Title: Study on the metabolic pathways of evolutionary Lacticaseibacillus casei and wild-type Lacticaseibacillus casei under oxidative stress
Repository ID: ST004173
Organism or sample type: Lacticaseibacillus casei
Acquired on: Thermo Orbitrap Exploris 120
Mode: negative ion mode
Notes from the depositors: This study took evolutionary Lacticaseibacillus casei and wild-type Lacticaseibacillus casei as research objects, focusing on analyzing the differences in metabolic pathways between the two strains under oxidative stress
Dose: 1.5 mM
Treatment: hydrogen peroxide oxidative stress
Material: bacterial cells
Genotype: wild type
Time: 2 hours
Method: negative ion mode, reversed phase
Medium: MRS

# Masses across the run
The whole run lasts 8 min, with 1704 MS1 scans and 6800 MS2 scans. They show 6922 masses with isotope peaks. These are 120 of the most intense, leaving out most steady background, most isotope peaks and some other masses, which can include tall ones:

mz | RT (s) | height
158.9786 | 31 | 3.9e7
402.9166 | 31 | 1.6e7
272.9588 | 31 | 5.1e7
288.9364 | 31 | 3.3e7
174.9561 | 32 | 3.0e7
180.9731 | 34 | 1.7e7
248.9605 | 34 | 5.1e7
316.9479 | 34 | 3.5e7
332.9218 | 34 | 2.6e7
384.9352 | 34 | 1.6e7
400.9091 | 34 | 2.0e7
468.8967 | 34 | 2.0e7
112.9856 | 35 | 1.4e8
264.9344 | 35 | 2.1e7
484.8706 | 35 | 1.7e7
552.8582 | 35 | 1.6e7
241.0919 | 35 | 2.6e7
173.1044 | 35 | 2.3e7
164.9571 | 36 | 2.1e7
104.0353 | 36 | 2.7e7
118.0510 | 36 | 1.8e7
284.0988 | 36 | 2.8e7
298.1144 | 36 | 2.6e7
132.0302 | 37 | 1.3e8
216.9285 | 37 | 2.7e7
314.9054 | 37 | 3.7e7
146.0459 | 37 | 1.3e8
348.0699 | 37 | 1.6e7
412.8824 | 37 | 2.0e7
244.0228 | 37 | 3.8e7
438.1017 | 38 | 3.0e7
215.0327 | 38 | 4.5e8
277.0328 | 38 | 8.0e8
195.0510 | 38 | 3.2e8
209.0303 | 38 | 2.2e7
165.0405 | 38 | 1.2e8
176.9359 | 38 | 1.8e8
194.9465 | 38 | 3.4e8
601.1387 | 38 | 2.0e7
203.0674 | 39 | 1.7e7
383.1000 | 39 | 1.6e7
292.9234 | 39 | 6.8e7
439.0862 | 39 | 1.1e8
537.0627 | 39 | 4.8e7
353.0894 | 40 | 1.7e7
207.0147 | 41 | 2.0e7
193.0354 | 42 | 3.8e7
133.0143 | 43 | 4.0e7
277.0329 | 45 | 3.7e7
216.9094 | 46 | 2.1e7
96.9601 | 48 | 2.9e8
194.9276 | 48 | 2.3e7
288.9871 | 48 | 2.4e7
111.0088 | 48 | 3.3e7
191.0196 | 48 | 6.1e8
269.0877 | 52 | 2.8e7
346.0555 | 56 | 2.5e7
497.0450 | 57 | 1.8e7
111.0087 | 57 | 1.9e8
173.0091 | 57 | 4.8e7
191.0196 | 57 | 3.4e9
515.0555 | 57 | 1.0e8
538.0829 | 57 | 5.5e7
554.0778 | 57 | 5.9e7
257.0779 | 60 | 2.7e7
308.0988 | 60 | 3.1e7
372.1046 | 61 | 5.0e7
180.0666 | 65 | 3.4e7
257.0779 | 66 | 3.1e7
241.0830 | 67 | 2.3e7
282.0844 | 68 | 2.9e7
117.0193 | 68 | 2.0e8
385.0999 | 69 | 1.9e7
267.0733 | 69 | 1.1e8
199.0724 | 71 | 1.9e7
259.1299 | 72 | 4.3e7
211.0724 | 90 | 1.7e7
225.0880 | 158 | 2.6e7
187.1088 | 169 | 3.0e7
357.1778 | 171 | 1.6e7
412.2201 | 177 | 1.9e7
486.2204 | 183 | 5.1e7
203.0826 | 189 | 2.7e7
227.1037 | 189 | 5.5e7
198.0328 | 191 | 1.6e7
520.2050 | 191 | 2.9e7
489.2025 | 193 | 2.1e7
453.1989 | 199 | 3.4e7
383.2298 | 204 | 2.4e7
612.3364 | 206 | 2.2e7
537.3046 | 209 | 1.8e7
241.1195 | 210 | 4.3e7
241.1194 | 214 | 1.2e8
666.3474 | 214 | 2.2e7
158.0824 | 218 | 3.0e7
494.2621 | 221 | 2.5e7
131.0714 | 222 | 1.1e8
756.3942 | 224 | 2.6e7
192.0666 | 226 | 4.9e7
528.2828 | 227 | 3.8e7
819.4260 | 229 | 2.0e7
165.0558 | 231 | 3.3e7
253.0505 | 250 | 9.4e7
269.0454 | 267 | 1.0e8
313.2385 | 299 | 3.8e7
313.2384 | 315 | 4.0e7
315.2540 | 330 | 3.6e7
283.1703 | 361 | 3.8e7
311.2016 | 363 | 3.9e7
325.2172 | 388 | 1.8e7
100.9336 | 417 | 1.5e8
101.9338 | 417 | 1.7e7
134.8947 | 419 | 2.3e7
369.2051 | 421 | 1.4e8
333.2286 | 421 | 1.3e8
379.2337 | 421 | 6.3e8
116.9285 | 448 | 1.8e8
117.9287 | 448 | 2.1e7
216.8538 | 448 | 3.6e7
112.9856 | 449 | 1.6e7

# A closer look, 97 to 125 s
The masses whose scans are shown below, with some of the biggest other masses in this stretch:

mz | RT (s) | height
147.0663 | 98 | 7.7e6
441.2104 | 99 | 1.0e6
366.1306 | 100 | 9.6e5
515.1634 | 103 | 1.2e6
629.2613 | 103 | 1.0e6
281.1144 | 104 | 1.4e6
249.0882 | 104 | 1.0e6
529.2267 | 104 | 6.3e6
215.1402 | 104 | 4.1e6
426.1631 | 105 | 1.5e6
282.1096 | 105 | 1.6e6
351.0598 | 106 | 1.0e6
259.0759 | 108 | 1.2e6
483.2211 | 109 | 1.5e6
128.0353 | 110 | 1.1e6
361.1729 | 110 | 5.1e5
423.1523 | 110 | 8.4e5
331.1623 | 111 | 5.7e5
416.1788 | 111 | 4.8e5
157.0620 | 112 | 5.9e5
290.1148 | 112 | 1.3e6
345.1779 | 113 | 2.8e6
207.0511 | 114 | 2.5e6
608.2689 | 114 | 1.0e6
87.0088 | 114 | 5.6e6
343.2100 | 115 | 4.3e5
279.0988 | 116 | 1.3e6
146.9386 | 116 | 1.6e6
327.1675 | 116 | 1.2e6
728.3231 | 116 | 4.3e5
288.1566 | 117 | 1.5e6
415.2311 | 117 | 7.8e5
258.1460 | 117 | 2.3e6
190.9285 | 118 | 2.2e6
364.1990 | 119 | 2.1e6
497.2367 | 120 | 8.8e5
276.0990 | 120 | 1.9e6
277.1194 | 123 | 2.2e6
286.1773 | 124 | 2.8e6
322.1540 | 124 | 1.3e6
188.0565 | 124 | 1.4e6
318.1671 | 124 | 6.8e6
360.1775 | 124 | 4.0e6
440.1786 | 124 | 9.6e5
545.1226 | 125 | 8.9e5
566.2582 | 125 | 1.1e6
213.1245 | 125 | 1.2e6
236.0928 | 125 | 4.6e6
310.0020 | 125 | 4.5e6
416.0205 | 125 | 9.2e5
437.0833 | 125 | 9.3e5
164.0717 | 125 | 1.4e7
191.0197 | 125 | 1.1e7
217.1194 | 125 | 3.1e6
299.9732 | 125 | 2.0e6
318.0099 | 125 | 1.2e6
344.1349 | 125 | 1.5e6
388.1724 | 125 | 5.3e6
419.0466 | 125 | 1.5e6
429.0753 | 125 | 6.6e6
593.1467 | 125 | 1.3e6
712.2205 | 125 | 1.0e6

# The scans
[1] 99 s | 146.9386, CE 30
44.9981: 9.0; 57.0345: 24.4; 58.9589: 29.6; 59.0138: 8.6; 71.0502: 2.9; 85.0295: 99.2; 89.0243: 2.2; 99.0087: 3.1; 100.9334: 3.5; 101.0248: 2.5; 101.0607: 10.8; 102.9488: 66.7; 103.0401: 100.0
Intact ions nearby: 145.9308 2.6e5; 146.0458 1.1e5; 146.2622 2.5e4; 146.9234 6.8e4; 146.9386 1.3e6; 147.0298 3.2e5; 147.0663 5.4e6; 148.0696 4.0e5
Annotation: Probably not a sample metabolite as such: iron adduct ion, FeC2H3O4-. A better scan would help confirm this. The spectrum may be mixed.

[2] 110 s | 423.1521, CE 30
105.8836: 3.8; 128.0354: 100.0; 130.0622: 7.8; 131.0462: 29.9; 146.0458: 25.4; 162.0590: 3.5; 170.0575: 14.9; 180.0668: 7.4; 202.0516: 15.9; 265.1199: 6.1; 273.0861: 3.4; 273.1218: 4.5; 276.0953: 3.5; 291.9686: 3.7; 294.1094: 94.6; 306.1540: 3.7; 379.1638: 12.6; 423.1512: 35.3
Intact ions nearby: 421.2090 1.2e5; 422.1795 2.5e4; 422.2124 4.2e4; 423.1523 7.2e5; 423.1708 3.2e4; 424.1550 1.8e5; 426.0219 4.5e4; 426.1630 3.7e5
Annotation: Composition C18H23N4O8-; not identified further. Likely class: Polypeptides.
Fragment ions: m/z 423.1512 precursor; m/z 294.1094 C13H16N3O5-; m/z 265.1199 C13H17N2O4-; m/z 202.0516 C11H8NO3-; m/z 180.0668 C9H10NO3-; m/z 170.0575 C6H8N3O3-; m/z 146.0458 C5H8NO4-; m/z 131.0462 C4H7N2O3-; m/z 130.0622 C4H8N3O2-; m/z 128.0354 C5H6NO3-

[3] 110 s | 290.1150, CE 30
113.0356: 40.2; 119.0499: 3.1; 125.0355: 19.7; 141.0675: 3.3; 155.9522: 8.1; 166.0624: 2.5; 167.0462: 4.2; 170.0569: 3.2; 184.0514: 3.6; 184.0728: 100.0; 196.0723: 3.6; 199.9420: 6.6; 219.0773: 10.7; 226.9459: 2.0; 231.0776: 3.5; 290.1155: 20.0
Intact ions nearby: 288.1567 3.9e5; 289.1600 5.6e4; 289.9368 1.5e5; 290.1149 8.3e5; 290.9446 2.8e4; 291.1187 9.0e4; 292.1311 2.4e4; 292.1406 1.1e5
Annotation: Likely formula C14H17N3O4 ([M-H]-, ion C14H16N3O4-). Likely class: Carboxylic acids and derivatives.
Ranked candidates for C14H17N3O4 [M-H]-: NC(=O)CCC1NC(=O)C(Cc2ccc(O)cc2)NC1=O (in silico): 0.20; none of these: 0.80
Fragment ions: m/z 290.1155 precursor; m/z 219.0773 C11H11N2O3- (loss of C3H5NO); m/z 184.0728 C7H10N3O3-; m/z 167.0462 C7H7N2O3-; m/z 125.0355 C5H5N2O2-; m/z 113.0356 C4H5N2O2-

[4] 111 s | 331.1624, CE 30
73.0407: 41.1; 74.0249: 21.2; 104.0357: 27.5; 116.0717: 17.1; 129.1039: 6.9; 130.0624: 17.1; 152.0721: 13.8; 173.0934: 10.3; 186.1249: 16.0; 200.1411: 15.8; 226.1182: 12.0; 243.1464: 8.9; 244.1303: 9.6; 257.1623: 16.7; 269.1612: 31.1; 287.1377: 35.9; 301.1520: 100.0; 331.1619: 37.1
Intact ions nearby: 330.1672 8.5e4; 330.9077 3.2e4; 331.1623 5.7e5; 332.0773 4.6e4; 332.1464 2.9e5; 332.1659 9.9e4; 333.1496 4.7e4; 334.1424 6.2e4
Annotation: Likely formula C13H24N4O6 ([M-H]-, ion C13H23N4O6-). Likely class: Polypeptides.
Fragment ions: m/z 331.1619 precursor; m/z 301.1520 C12H21N4O5- (loss of CH2O); m/z 269.1612 C12H21N4O3- (loss of CH2O3); m/z 257.1623 C11H21N4O3- (loss of C2H2O3); m/z 244.1303 C10H18N3O4- (loss of C3H5NO2); m/z 243.1464 C10H19N4O3- (loss of C3H4O3); m/z 200.1411 C9H18N3O2-; m/z 186.1249 C8H16N3O2-; m/z 173.0934 C7H13N2O3-; m/z 152.0721 C8H10NO2-; m/z 130.0624 C4H8N3O2-; m/z 129.1039 C6H13N2O-; m/z 116.0717 C5H10NO2-; m/z 104.0357 C3H6NO3-; m/z 74.0249 C2H4NO2-; m/z 73.0407 C2H5N2O-

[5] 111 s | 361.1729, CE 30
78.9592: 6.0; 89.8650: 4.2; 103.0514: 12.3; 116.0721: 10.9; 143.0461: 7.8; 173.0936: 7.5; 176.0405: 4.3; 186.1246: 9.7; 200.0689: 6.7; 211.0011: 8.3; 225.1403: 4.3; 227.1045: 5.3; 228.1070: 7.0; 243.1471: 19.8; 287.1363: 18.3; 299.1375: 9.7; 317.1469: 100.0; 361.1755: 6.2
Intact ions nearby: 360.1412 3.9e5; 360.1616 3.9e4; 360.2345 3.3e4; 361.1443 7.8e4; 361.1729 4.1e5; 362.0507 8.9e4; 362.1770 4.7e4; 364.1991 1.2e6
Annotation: Composition C14H25N4O7-; not identified further. Likely class: Polypeptides.
Fragment ions: m/z 361.1755 precursor; m/z 317.1469 C12H21N4O6- (loss of C2H4O); m/z 287.1363 C11H19N4O5- (loss of C3H6O2); m/z 243.1471 C10H19N4O3-; m/z 227.1045 C10H15N2O4-; m/z 186.1246 C8H16N3O2-; m/z 173.0936 C7H13N2O3-; m/z 143.0461 C5H7N2O3-; m/z 116.0721 C5H10NO2-; m/z 103.0514 C3H7N2O2-

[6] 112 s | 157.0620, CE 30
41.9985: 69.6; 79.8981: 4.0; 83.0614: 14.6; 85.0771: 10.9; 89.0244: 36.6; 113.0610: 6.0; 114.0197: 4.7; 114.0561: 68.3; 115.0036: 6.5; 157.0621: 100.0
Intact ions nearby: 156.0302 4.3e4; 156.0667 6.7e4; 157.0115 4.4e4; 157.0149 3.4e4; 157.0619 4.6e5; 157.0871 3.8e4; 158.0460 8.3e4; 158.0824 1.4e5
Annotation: Composition C6H9N2O3-; not identified further. Likely class: Carboxylic acids and derivatives.
Fragment ions: m/z 157.0621 precursor; m/z 114.0561 C5H8NO2- (loss of HNCO); m/z 114.0197 C4H4NO3- (loss of C2H5N); m/z 89.0244 C3H5O3- (loss of C3H4N2); m/z 85.0771 C4H9N2- (loss of C2O3); m/z 83.0614 C4H7N2- (loss of C2H2O3); m/z 41.9985 CNO-

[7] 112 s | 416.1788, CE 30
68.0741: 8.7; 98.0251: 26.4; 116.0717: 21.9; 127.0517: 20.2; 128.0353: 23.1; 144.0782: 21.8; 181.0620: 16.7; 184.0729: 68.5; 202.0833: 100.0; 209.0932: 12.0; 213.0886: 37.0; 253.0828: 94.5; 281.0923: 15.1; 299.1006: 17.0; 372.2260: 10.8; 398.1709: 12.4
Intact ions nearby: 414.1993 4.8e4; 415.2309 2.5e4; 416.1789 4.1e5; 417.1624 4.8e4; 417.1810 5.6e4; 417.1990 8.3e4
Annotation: Composition C16H26N5O8-; not identified further.
Fragment ions: m/z 299.1006 C11H15N4O6-; m/z 281.0923 C14H11N5O2-•; m/z 253.0828 C11H13N2O5-; m/z 213.0886 C9H13N2O4-; m/z 209.0932 C10H13N2O3-; m/z 202.0833 C7H12N3O4-; m/z 184.0729 C7H10N3O3-; m/z 181.0620 C8H9N2O3-; m/z 144.0782 C5H10N3O2-; m/z 128.0353 C5H6NO3-; m/z 127.0517 C5H7N2O2-; m/z 116.0717 C5H10NO2-; m/z 98.0251 C4H4NO2-

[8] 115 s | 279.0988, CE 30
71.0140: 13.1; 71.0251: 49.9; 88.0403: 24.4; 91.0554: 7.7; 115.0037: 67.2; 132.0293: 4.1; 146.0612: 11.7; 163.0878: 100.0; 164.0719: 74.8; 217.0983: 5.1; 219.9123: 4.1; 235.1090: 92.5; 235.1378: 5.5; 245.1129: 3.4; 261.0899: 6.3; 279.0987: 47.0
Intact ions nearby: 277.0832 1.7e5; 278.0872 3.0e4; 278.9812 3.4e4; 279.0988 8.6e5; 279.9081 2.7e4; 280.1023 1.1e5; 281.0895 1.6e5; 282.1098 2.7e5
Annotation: Composition C13H15N2O5-; not identified further. Likely class: Carboxylic acids and derivatives.
Fragment ions: m/z 279.0987 precursor; m/z 235.1090 C12H15N2O3- (loss of CO2); m/z 217.0983 C12H13N2O2- (loss of CH2O3); m/z 164.0719 C9H10NO2-; m/z 163.0878 C9H11N2O-; m/z 146.0612 C9H8NO-; m/z 132.0293 C4H6NO4-; m/z 115.0037 C4H3O4-; m/z 91.0554 C7H7-; m/z 88.0403 C3H6NO2-; m/z 71.0251 C2H3N2O-; m/z 71.0140 C3H3O2-

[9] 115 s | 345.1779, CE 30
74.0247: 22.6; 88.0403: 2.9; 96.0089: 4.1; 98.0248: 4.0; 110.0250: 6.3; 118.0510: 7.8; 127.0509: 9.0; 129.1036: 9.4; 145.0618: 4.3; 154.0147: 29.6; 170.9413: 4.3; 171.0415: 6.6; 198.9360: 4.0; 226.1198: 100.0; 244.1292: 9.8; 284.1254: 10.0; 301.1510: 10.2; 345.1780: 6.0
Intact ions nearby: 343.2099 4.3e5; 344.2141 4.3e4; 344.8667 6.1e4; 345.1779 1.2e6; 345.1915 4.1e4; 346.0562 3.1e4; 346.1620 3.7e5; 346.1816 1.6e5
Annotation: Likely formula C14H26N4O6 ([M-H]-, ion C14H25N4O6-).
Ranked candidates for C14H26N4O6 [M-H]-: Leu-Asn-Thr, CC(C)CC(N)C(=O)NC(CC(N)=O)C(=O)NC(C(=O)O)C(C)O: 0.09; Ile-Asn-Thr, CCC(C)C(N)C(=O)NC(CC(N)=O)C(=O)NC(C(=O)O)C(C)O: 0.05; none of these: 0.86
Fragment ions: m/z 345.1780 precursor; m/z 301.1510 C12H21N4O5- (loss of C2H4O); m/z 284.1254 C12H18N3O5- (loss of C2H7NO); m/z 226.1198 C10H16N3O3-; m/z 171.0415 C6H7N2O4-; m/z 154.0147 C6H4NO4-; m/z 145.0618 C5H9N2O3-; m/z 129.1036 C6H13N2O-; m/z 127.0509 C5H7N2O2-; m/z 118.0510 C4H8NO3-; m/z 110.0250 C5H4NO2-; m/z 96.0089 C4H2NO2-; m/z 74.0247 C2H4NO2-

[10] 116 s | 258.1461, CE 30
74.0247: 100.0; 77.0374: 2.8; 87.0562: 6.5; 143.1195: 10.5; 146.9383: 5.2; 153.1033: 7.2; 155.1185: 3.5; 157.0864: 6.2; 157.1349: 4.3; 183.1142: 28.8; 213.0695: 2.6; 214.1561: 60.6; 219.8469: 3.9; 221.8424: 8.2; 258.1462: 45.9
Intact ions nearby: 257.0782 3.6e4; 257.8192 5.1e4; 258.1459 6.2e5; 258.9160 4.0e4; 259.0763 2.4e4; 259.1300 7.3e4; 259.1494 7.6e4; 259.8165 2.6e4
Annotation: Composition C11H20N3O4-; not identified further. May be an in-source fragment.
Fragment ions: m/z 258.1462 precursor; m/z 214.1561 C10H20N3O2- (loss of CO2); m/z 183.1142 C9H15N2O2- (loss of C2H5NO2); m/z 157.1349 C8H17N2O-; m/z 157.0864 C8H13O3-; m/z 153.1033 C8H13N2O-; m/z 143.1195 C7H15N2O-; m/z 87.0562 C3H7N2O-; m/z 74.0247 C2H4NO2-

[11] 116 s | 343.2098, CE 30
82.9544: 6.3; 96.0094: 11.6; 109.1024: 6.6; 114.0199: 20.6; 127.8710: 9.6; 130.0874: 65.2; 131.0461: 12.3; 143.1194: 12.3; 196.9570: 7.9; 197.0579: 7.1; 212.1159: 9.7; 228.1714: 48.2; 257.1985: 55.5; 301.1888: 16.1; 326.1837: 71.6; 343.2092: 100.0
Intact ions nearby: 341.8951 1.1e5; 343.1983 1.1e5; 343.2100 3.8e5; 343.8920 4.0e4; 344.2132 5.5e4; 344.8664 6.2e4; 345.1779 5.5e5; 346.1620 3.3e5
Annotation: Likely formula C14H28N6O4 ([M-H]-, ion C14H27N6O4-).
Fragment ions: m/z 343.2092 precursor; m/z 326.1837 C14H24N5O4- (loss of NH3); m/z 301.1888 C13H25N4O4- (loss of CH2N2); m/z 257.1985 C12H25N4O2- (loss of C2H2N2O2); m/z 228.1714 C11H22N3O2-; m/z 212.1159 C8H14N5O2-; m/z 143.1194 C7H15N2O-; m/z 131.0461 C4H7N2O3-; m/z 130.0874 C6H12NO2-; m/z 114.0199 C4H4NO3-; m/z 109.1024 C8H13-; m/z 96.0094 C4H2NO2-

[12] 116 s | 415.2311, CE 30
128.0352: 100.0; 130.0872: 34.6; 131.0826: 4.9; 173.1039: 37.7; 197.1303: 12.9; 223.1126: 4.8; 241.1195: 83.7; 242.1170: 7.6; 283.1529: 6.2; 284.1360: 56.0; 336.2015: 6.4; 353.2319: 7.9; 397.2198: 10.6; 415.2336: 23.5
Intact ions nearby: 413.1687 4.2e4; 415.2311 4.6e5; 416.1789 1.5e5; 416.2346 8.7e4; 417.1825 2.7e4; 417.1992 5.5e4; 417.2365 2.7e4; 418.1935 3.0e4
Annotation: Composition C17H31N6O6-; not identified further. Likely class: Polypeptides.
Fragment ions: m/z 415.2336 precursor; m/z 397.2198 C17H29N6O5- (loss of H2O); m/z 284.1360 C11H18N5O4-; m/z 283.1529 C11H19N6O3-; m/z 241.1195 C11H17N2O4-; m/z 197.1303 C10H17N2O2-; m/z 173.1039 C6H13N4O2-; m/z 131.0826 C5H11N2O2-; m/z 130.0872 C6H12NO2-; m/z 128.0352 C5H6NO3-

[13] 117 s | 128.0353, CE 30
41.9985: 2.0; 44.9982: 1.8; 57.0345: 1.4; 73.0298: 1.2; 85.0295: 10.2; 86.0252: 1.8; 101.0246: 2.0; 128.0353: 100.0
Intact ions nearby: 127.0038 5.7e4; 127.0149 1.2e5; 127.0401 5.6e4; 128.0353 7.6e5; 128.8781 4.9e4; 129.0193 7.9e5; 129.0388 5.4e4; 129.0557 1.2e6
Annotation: Composition C5H6NO3-; not identified further.
Fragment ions: m/z 128.0353 precursor; m/z 101.0246 C4H5O3- (loss of HCN); m/z 86.0252 C3H4NO2- (loss of C2H2O); m/z 85.0295 C4H5O2- (loss of HNCO); m/z 73.0298 C3H5O2- (loss of C2HNO); m/z 57.0345 C3H5O- (loss of C2HNO2); m/z 44.9982 CHO2- (loss of C4H5NO); m/z 41.9985 CNO- (loss of C4H6O2)

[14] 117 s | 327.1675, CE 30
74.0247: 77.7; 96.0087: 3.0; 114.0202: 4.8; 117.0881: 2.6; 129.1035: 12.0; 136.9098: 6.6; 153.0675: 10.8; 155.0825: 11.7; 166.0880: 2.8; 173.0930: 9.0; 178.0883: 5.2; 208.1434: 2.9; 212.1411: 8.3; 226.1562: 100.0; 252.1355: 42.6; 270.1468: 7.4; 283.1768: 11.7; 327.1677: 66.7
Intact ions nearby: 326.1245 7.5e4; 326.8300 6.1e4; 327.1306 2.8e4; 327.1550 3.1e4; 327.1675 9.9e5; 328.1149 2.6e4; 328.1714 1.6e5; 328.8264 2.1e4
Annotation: Composition C14H23N4O5-; not identified further. Likely class: Polypeptides.
Fragment ions: m/z 327.1677 precursor; m/z 283.1768 C13H23N4O3- (loss of CO2); m/z 270.1468 C12H20N3O4- (loss of C2H3NO); m/z 252.1355 C12H18N3O3- (loss of C2H5NO2); m/z 226.1562 C11H20N3O2-; m/z 212.1411 C10H18N3O2-; m/z 178.0883 C10H12NO2-; m/z 173.0930 C7H13N2O3-; m/z 155.0825 C7H11N2O2-; m/z 153.0675 C7H9N2O2-; m/z 129.1035 C6H13N2O-; m/z 114.0202 C4H4NO3-; m/z 74.0247 C2H4NO2-

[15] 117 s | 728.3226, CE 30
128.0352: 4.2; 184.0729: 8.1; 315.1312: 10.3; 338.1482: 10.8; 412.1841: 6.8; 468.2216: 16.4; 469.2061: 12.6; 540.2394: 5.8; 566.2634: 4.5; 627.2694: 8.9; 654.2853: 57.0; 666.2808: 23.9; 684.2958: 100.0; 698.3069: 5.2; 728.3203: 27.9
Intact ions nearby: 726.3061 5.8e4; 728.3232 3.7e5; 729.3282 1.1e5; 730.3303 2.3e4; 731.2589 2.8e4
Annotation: Level 4: C38H43FN7O7-.
Fragment ions: m/z 728.3203 precursor; m/z 684.2958 C36H39FN7O6- (loss of C2H4O); m/z 666.2808 C36H38N6O7-•; m/z 566.2634 C29H36N5O7-; m/z 469.2061 C30H28FNO3-•; m/z 338.1482 C11H21FN5O6-; m/z 184.0729 C7H10N3O3-; m/z 128.0352 C5H6NO3-

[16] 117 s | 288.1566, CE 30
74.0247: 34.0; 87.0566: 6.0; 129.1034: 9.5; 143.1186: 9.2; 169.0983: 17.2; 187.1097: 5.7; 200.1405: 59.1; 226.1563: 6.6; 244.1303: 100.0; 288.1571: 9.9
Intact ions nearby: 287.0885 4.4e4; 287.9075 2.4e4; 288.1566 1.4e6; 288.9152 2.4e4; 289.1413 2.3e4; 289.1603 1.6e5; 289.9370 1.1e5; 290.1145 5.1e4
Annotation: Composition C12H22N3O5-; not identified further.
Fragment ions: m/z 288.1571 precursor; m/z 244.1303 C10H18N3O4- (loss of C2H4O); m/z 226.1563 C11H20N3O2- (loss of CH2O3); m/z 200.1405 C9H18N3O2- (loss of C3H4O3); m/z 187.1097 C8H15N2O3-; m/z 169.0983 C8H13N2O2-; m/z 143.1186 C7H15N2O-; m/z 129.1034 C6H13N2O-; m/z 87.0566 C3H7N2O-; m/z 74.0247 C2H4NO2-

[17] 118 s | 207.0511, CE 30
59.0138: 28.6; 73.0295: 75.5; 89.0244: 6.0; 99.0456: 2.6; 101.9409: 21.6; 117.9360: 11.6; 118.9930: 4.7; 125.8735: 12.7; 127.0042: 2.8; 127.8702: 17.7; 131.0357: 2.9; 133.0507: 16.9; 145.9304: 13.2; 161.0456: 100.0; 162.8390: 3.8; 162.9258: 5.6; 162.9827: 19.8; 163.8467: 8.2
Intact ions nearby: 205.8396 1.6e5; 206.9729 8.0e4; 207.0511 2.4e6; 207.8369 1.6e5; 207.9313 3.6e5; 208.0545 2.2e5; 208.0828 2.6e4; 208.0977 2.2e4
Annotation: Composition C7H11O7-; not identified further.
Fragment ions: m/z 161.0456 C6H9O5- (loss of CH2O2); m/z 133.0507 C5H9O4- (loss of C2H2O3); m/z 89.0244 C3H5O3-; m/z 73.0295 C3H5O2-; m/z 59.0138 C2H3O2-

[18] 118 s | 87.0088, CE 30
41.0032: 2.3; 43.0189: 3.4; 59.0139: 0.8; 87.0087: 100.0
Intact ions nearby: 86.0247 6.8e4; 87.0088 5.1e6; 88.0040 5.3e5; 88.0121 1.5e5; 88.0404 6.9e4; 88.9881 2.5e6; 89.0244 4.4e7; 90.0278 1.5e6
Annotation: Composition C3H3O3-; not identified further.
Fragment ions: m/z 87.0087 precursor; m/z 59.0139 C2H3O2- (loss of CO); m/z 43.0189 C2H3O- (loss of CO2); m/z 41.0032 C2HO- (loss of CH2O2)

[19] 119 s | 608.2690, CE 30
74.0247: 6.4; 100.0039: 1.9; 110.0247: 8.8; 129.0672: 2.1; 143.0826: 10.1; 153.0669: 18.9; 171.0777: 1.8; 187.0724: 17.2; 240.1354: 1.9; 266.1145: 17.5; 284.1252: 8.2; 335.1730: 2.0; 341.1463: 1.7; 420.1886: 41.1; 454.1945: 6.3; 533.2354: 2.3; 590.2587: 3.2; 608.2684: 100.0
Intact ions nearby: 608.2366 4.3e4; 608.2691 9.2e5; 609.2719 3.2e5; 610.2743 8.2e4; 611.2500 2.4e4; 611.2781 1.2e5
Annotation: Composition C26H38N7O10-; not identified further.
Fragment ions: m/z 608.2684 precursor; m/z 590.2587 C26H36N7O9- (loss of H2O); m/z 533.2354 C24H33N6O8- (loss of C2H5NO2); m/z 454.1945 C19H28N5O8-; m/z 335.1730 C16H23N4O4-; m/z 284.1252 C12H18N3O5-; m/z 266.1145 C12H16N3O4-; m/z 240.1354 C11H18N3O3-; m/z 187.0724 C7H11N2O4-; m/z 171.0777 C7H11N2O3-; m/z 153.0669 C7H9N2O2-; m/z 143.0826 C6H11N2O2-; m/z 129.0672 C5H9N2O2-; m/z 110.0247 C5H4NO2-; m/z 100.0039 C3H2NO3-; m/z 74.0247 C2H4NO2-

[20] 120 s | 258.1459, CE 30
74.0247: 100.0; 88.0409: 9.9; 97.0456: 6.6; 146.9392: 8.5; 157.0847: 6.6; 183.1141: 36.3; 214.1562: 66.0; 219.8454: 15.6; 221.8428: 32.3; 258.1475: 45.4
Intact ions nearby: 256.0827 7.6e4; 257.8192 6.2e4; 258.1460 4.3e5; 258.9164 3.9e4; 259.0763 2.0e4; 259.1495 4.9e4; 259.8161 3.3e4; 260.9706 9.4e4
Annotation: Composition C11H20N3O4-; not identified further.
Fragment ions: m/z 258.1475 precursor; m/z 214.1562 C10H20N3O2- (loss of CO2); m/z 183.1141 C9H15N2O2- (loss of C2H5NO2); m/z 88.0409 C3H6NO2-; m/z 74.0247 C2H4NO2-

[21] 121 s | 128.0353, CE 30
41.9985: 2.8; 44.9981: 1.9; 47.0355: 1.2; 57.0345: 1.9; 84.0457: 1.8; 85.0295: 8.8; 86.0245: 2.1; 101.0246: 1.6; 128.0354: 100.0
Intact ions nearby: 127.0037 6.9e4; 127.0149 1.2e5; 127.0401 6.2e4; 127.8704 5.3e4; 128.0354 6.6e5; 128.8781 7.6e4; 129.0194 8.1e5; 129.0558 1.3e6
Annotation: Composition C5H6NO3-; not identified further. May be an in-source fragment.
Fragment ions: m/z 128.0354 precursor; m/z 101.0246 C4H5O3- (loss of HCN); m/z 86.0245 C3H4NO2- (loss of C2H2O); m/z 85.0295 C4H5O2- (loss of HNCO); m/z 84.0457 C4H6NO- (loss of CO2); m/z 57.0345 C3H5O- (loss of C2HNO2); m/z 44.9981 CHO2- (loss of C4H5NO); m/z 41.9985 CNO- (loss of C4H6O2)

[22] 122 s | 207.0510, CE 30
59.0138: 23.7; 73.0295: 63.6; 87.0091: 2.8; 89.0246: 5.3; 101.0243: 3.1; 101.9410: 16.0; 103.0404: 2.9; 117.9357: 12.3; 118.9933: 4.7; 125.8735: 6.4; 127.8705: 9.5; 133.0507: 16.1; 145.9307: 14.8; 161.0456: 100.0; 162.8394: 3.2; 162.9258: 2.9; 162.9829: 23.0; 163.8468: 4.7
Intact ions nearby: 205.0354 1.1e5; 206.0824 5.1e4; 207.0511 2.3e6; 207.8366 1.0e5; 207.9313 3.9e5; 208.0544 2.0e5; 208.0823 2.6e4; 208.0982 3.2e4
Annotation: Composition C7H11O7-; not identified further.
Fragment ions: m/z 161.0456 C6H9O5- (loss of CH2O2); m/z 133.0507 C5H9O4- (loss of C2H2O3); m/z 89.0246 C3H5O3-; m/z 73.0295 C3H5O2-; m/z 59.0138 C2H3O2-

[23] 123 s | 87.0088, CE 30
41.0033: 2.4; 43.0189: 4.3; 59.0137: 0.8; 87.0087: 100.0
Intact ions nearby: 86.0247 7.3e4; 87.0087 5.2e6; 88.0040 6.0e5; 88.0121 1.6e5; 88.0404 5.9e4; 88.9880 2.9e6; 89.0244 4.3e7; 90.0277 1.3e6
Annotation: Composition C3H3O3-; not identified further.
Fragment ions: m/z 87.0087 precursor; m/z 59.0137 C2H3O2- (loss of CO); m/z 43.0189 C2H3O- (loss of CO2); m/z 41.0033 C2HO- (loss of CH2O2)

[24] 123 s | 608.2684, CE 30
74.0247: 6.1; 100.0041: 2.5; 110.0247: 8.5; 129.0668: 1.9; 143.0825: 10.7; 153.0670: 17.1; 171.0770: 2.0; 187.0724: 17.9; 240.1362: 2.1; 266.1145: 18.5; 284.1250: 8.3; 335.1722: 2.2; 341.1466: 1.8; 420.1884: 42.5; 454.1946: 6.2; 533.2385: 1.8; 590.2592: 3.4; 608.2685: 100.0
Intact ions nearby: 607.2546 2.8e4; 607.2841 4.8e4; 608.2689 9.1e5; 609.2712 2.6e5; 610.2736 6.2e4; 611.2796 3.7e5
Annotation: Composition C26H38N7O10-; not identified further.
Fragment ions: m/z 608.2685 precursor; m/z 590.2592 C26H36N7O9- (loss of H2O); m/z 454.1946 C19H28N5O8-; m/z 341.1466 C14H21N4O6-; m/z 335.1722 C16H23N4O4-; m/z 284.1250 C12H18N3O5-; m/z 266.1145 C12H16N3O4-; m/z 240.1362 C11H18N3O3-; m/z 187.0724 C7H11N2O4-; m/z 171.0770 C7H11N2O3-; m/z 153.0670 C7H9N2O2-; m/z 143.0825 C6H11N2O2-; m/z 129.0668 C5H9N2O2-; m/z 110.0247 C5H4NO2-; m/z 100.0041 C3H2NO3-; m/z 74.0247 C2H4NO2-

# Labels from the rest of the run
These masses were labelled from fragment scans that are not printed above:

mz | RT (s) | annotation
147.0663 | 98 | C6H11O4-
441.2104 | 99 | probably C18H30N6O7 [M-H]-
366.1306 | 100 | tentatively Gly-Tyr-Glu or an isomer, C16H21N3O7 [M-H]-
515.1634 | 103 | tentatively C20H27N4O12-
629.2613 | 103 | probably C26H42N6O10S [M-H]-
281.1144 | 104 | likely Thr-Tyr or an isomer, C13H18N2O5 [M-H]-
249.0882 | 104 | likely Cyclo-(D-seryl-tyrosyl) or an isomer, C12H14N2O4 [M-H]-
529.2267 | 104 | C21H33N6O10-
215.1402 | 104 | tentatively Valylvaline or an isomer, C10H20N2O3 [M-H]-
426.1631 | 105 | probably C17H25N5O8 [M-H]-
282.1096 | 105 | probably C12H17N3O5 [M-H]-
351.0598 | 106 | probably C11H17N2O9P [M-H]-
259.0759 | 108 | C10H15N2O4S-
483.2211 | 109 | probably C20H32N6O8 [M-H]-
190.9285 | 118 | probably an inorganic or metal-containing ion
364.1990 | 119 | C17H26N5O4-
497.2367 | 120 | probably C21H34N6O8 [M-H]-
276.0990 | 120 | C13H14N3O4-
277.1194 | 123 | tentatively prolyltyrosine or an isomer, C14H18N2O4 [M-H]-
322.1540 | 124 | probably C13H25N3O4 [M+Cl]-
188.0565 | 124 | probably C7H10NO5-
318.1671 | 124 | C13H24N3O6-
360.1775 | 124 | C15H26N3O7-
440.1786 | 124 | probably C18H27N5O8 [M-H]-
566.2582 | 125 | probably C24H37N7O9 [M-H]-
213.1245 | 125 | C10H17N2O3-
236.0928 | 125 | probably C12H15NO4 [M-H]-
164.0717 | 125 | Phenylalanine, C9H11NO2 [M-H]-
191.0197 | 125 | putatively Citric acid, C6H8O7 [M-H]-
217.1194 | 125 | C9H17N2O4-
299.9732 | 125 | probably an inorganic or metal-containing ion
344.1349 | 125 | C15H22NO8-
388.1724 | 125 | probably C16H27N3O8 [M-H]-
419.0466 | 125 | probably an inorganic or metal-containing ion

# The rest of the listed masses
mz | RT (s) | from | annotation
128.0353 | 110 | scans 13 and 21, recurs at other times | C5H6NO3- (perhaps background, or a peak's tail)
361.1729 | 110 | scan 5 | C14H25N4O7-
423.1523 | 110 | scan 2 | C18H23N4O8-
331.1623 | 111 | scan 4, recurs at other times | probably C13H24N4O6 [M-H]- (perhaps background, or a peak's tail)
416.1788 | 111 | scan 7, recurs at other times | C16H26N5O8- (perhaps background, or a peak's tail)
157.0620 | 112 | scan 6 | C6H9N2O3-
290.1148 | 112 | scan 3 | probably C14H17N3O4 [M-H]-
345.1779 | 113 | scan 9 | probably C14H26N4O6 [M-H]-
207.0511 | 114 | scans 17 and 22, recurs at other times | C7H11O7- (perhaps background, or a peak's tail)
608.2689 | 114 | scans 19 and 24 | C26H38N7O10-
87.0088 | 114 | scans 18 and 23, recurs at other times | C3H3O3- (perhaps background, or a peak's tail)
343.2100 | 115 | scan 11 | probably C14H28N6O4 [M-H]-
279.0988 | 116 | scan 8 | C13H15N2O5-
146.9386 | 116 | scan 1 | probably an iron adduct ion
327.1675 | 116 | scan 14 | C14H23N4O5-
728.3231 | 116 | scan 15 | C38H43FN7O7-
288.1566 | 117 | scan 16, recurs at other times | C12H22N3O5- (perhaps background, or a peak's tail)
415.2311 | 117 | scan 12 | C17H31N6O6-
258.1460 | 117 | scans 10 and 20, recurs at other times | C11H20N3O4- (perhaps background, or a peak's tail)
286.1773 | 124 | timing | probably [M-H]- of the molecule that gives 322.1540 (C13H25N3O4)
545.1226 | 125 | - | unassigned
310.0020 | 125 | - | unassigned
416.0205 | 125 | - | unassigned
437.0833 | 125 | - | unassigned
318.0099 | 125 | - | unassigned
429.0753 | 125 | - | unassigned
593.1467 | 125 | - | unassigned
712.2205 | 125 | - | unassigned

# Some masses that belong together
- At 124 s, 2 masses probably come from one molecule, C13H25N3O4: 322.1540 [M+Cl]- and 286.1773 [M-H]-.